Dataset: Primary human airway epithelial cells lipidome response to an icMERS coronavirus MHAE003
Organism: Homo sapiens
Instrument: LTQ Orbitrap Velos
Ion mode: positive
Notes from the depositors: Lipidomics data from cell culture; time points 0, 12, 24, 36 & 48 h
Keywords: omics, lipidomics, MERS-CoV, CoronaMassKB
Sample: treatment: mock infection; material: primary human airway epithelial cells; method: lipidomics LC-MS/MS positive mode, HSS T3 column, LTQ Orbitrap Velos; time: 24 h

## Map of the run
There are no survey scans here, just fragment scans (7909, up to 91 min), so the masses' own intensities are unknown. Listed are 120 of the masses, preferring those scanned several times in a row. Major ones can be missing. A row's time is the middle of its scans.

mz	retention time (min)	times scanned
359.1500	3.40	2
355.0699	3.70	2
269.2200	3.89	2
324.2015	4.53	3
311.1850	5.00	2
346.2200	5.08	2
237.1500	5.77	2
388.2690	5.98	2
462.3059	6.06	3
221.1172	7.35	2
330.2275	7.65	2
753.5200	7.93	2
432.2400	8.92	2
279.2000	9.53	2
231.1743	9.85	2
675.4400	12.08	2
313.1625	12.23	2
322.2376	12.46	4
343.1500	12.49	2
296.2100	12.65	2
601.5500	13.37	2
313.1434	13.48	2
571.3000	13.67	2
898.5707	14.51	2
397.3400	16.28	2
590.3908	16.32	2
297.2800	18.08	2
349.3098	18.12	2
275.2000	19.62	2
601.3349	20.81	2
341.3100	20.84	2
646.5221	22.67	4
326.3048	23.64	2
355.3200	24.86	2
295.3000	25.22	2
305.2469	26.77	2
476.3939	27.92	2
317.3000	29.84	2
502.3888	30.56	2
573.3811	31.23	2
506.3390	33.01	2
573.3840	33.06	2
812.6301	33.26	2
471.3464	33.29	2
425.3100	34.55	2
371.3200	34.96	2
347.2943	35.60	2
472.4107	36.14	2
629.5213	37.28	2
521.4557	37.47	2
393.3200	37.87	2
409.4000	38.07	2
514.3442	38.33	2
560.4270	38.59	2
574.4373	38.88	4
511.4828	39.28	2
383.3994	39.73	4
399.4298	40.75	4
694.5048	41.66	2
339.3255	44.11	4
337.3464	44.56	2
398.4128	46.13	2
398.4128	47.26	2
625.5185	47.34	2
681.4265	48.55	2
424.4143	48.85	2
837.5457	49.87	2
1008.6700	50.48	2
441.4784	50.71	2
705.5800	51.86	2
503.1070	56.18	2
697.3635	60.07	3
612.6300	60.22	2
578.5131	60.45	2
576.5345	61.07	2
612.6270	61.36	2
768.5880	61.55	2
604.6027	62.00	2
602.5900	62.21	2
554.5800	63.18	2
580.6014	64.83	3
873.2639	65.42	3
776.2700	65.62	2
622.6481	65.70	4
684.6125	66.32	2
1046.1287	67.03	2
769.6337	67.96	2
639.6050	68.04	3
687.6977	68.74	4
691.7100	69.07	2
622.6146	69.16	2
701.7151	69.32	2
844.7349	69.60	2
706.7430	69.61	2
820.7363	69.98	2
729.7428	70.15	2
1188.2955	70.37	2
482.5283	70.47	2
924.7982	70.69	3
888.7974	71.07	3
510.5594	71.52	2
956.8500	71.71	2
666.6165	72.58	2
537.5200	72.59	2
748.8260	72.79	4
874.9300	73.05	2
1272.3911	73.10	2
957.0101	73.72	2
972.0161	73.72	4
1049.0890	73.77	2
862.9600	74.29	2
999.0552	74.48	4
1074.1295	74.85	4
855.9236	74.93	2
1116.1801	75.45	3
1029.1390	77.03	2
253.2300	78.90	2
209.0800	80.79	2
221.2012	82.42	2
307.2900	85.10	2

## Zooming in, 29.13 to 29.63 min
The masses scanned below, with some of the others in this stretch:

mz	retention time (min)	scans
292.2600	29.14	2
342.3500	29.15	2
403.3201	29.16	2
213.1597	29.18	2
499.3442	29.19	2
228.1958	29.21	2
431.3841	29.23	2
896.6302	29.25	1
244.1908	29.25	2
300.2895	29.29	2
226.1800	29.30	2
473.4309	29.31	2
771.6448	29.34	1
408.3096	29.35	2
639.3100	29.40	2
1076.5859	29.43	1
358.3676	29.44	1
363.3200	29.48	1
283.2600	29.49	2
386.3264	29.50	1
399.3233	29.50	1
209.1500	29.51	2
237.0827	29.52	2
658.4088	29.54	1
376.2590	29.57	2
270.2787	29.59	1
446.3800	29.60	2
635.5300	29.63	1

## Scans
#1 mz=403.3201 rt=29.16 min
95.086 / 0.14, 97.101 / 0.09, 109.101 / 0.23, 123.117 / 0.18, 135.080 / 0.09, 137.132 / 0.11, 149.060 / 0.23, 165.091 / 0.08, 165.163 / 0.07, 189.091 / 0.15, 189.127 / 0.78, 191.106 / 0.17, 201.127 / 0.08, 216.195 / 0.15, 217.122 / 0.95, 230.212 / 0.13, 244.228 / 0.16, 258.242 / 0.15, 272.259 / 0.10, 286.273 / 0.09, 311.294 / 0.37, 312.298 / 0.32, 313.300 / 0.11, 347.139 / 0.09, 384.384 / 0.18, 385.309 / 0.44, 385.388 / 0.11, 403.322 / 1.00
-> Tentative composition C26H43O3+. Confidence 0.81.
Annotated peaks: 403.322 C26H43O3+ precursor; 385.309 C26H41O2+; 311.294 C20H39O2+; 217.122 C14H17O2+; 201.127 C14H17O+; 191.106 C12H15O2+; 189.127 C13H17O+; 189.091 C12H13O2+; 165.163 C12H21+; 165.091 C10H13O2+; 149.060 C9H9O2+; 137.132 C10H17+; 135.080 C9H11O+; 123.117 C9H15+; 109.101 C8H13+; 97.101 C7H13+; 95.086 C7H11+

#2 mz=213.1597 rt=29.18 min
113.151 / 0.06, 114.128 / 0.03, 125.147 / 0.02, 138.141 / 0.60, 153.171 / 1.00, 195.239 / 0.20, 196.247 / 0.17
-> Tentative composition C11H21N2O2+. Some main peaks are unassigned, so the spectrum may be mixed.

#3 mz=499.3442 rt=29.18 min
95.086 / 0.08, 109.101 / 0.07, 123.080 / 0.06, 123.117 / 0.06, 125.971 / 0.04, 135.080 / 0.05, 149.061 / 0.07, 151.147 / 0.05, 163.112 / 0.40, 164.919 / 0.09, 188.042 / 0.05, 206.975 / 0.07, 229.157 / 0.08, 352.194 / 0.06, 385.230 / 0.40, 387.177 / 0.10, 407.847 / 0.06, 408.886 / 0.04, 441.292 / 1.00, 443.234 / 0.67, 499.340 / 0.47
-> Small ions: 123.117 C9H15+, 109.101 C8H13+, 95.086 C7H11+.

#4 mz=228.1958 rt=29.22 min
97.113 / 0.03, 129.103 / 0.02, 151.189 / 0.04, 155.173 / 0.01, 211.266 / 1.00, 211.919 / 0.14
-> Ion formula C13H26NO2+; adduct and structure open. Some main peaks are unassigned, so the spectrum may be mixed.

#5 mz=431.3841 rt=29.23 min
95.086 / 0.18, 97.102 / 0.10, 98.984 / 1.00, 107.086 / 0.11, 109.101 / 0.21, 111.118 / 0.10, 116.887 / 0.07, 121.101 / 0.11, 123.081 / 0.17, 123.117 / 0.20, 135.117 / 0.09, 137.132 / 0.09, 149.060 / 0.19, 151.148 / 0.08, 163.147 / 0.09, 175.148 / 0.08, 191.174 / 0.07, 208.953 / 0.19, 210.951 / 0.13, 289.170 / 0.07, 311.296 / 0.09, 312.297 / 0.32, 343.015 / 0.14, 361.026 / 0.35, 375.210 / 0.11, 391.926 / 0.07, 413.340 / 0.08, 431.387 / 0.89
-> Small ions: 151.148 C11H19+, 137.132 C10H17+, 135.117 C10H15+, 123.117 C9H15+, 121.101 C9H13+, 111.118 C8H15+, 109.101 C8H13+, 107.086 C8H11+, 97.102 C7H13+, 95.086 C7H11+.

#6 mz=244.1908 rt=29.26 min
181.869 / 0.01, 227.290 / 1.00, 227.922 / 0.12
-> Tentative composition C13H26NO3+. Some main peaks are unassigned, so the spectrum may be mixed.

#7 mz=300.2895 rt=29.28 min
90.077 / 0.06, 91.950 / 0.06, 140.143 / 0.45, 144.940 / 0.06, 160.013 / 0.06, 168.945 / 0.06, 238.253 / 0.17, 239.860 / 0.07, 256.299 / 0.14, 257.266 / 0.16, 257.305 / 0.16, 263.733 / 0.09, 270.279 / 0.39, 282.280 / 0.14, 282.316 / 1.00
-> Tentative composition C18H38NO2+.

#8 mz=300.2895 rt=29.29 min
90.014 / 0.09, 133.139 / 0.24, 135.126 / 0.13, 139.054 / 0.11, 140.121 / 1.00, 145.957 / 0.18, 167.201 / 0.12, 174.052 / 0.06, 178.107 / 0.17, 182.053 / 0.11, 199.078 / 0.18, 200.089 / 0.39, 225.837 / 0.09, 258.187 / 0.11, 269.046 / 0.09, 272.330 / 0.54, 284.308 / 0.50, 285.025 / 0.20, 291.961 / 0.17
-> Ion formula C18H38NO2+; adduct and structure open. Some main peaks are unassigned, so the spectrum may be mixed.

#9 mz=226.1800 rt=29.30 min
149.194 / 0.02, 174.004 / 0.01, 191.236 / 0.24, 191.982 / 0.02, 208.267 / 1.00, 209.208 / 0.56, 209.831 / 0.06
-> Ion formula C13H24NO2+; adduct and structure open. A better scan would help confirm this. Some main peaks are unassigned, so the spectrum may be mixed.

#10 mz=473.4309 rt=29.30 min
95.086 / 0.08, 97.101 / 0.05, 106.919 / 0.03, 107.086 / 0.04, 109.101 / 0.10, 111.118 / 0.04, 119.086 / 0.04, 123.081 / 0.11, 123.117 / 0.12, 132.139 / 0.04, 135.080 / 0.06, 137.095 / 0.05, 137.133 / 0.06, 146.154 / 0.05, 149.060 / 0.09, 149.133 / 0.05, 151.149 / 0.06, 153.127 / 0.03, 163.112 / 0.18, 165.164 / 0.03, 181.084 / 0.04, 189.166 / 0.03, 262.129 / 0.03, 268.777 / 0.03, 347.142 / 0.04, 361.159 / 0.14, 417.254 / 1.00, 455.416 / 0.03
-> Small ions: 151.149 C11H19+, 149.133 C11H17+, 137.133 C10H17+, 123.117 C9H15+, 109.101 C8H13+, 97.101 C7H13+, 95.086 C7H11+.

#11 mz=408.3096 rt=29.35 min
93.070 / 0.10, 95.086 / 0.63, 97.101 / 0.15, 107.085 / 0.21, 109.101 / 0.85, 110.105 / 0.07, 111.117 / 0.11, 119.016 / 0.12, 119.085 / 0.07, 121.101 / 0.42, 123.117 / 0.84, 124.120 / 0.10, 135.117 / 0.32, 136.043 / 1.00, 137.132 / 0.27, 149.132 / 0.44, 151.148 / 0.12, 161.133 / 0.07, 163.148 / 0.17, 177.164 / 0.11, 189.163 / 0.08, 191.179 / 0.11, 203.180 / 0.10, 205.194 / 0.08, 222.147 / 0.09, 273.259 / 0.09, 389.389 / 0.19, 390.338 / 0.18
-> Tentative composition C24H42NO4+. A better scan would help confirm this. Confidence 0.76.
Annotated peaks: 273.259 C20H33+; 205.194 C15H25+; 203.180 C15H23+; 191.179 C14H23+; 189.163 C14H21+; 177.164 C13H21+; 163.148 C12H19+; 161.133 C12H17+; 151.148 C11H19+; 149.132 C11H17+; 137.132 C10H17+; 135.117 C10H15+; 123.117 C9H15+; 121.101 C9H13+; 119.085 C9H11+; 111.117 C8H15+; 109.101 C8H13+; 107.085 C8H11+; 97.101 C7H13+; 95.086 C7H11+; 93.070 C7H9+
Candidates for C24H38O4 [M+NH4]+, with the chance of each: 0.15 Dioctyl Phthalate, CCCCCCCCOC(=O)c1ccccc1C(=O)OCCCCCCCC; 0.85 other

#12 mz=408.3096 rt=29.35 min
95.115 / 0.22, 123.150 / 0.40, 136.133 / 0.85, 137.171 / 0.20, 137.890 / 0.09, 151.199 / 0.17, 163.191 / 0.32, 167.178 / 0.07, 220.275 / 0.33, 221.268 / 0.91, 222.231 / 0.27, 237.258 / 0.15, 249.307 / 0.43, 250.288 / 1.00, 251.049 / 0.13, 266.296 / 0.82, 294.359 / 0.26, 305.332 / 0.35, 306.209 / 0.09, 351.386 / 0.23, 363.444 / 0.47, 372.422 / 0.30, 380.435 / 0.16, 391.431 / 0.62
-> Tentative composition C24H42NO4+. A better scan would help confirm this.

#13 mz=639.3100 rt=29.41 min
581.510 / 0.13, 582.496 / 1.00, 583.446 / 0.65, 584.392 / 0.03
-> Tentative composition C44H39N4O+. A better scan would help confirm this. Some main peaks are unassigned, so the spectrum may be mixed.

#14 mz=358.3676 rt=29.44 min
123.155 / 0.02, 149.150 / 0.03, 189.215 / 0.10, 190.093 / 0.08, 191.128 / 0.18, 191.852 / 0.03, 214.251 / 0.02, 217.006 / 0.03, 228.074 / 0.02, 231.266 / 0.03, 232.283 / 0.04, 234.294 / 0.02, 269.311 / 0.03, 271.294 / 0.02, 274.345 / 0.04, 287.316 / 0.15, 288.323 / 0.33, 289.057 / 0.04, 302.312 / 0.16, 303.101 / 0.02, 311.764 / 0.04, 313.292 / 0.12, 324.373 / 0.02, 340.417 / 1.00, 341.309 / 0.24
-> Tentative composition C22H48NO2+. Some main peaks are unassigned, so the spectrum may be mixed.

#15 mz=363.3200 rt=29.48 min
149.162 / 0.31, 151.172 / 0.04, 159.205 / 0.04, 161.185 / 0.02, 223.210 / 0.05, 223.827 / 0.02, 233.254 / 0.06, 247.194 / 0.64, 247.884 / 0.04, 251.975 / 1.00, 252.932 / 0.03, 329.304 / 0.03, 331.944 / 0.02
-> Tentative composition C22H44NaO2+. Another ion of the same compound would help confirm this. Some main peaks are unassigned, so the spectrum may be mixed.

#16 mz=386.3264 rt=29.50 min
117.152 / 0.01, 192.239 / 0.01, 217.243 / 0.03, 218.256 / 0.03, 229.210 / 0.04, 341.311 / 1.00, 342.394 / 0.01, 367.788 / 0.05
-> Tentative composition C22H44NO4+. A better scan would help confirm this. Some main peaks are unassigned, so the spectrum may be mixed.

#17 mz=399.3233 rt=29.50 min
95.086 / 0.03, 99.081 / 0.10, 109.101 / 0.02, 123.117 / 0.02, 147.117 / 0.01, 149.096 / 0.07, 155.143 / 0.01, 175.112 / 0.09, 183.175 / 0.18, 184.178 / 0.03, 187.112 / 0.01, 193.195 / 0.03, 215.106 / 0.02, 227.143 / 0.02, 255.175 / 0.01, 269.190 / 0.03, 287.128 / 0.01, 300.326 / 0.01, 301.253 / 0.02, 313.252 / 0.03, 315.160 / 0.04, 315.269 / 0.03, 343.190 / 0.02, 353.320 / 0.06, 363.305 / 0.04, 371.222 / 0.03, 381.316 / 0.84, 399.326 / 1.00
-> Tentative composition C27H43O2+. Confidence 0.80.
Annotated peaks: 399.326 C27H43O2+ precursor; 381.316 C27H41O+; 363.305 C27H39+; 353.320 C26H41+; 183.175 C12H23O+; 175.112 C12H15O+; 149.096 C10H13O+; 99.081 C6H11O+

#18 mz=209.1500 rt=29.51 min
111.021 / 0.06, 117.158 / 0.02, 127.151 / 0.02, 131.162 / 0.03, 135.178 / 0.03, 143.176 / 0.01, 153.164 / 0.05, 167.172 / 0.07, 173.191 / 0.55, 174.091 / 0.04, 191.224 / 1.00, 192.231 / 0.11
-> Small ions: 153.164 C11H21+.

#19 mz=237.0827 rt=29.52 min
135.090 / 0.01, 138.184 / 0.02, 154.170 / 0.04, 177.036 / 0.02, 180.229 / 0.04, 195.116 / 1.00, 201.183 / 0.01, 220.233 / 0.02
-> Likely inorganic or metal-containing ion. A better scan would help confirm this. Confidence 0.91.

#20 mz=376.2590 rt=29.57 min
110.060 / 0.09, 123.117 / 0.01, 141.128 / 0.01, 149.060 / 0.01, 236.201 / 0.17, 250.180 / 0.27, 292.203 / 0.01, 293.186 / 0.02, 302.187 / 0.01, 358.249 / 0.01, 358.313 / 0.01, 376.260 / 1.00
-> Formula only (level 4): C21H33N3O3, [M+H]+.
Annotated peaks: 376.260 C21H34N3O3+ precursor; 302.187 C17H24N3O2+; 293.186 C16H25N2O3+; 250.180 C15H24NO2+; 236.201 C15H26NO+; 110.060 C6H8NO+

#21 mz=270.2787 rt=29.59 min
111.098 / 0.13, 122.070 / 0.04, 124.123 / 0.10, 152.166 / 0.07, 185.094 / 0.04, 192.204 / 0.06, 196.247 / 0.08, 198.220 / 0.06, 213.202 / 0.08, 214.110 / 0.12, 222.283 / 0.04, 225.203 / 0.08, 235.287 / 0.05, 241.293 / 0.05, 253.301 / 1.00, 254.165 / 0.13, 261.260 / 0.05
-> Tentative composition C17H36NO+. Some main peaks are unassigned, so the spectrum may be mixed.

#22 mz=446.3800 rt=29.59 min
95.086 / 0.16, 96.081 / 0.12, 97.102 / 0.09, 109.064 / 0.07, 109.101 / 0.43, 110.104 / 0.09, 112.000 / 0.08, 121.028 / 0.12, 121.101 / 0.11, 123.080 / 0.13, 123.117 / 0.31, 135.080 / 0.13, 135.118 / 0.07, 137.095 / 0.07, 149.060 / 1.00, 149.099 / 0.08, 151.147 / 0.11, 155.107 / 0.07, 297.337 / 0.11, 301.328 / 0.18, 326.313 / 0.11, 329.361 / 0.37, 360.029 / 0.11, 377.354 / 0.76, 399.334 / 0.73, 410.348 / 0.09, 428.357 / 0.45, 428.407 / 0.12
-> Small ions: 123.117 C9H15+, 121.101 C9H13+, 109.101 C8H13+, 97.102 C7H13+, 96.081 C6H10N+, 95.086 C7H11+.

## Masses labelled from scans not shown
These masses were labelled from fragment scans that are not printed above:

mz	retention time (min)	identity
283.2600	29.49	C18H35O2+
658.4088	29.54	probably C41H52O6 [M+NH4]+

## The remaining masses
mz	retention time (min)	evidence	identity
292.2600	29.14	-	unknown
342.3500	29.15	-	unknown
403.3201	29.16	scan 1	tentatively C26H43O3+
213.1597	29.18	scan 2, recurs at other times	tentatively C11H21N2O2+ (the spectrum may be mixed) (perhaps background, or a peak's tail)
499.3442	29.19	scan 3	unknown
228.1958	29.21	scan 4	probably C13H26NO2+ (the spectrum may be mixed)
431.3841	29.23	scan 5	unknown
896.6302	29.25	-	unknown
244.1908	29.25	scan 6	tentatively C13H26NO3+ (the spectrum may be mixed)
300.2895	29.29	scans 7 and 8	tentatively C18H38NO2+
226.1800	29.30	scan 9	probably C13H24NO2+ (the spectrum may be mixed)
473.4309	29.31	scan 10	unknown
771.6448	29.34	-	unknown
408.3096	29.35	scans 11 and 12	tentatively C24H42NO4+
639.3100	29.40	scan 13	tentatively C44H39N4O+ (the spectrum may be mixed)
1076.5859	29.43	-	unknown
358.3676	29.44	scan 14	tentatively C22H48NO2+ (the spectrum may be mixed)
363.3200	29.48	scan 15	tentatively C22H44NaO2+ (the spectrum may be mixed)
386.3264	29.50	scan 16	tentatively C22H44NO4+ (the spectrum may be mixed)
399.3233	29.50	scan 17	tentatively C27H43O2+
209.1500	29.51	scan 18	unknown
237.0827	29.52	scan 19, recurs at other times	probably an inorganic or metal-containing ion (perhaps background, or a peak's tail)
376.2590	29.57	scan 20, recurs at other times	probably C21H33N3O3 [M+H]+ (perhaps background, or a peak's tail)
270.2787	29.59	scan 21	tentatively C17H36NO+ (the spectrum may be mixed)
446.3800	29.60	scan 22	unknown
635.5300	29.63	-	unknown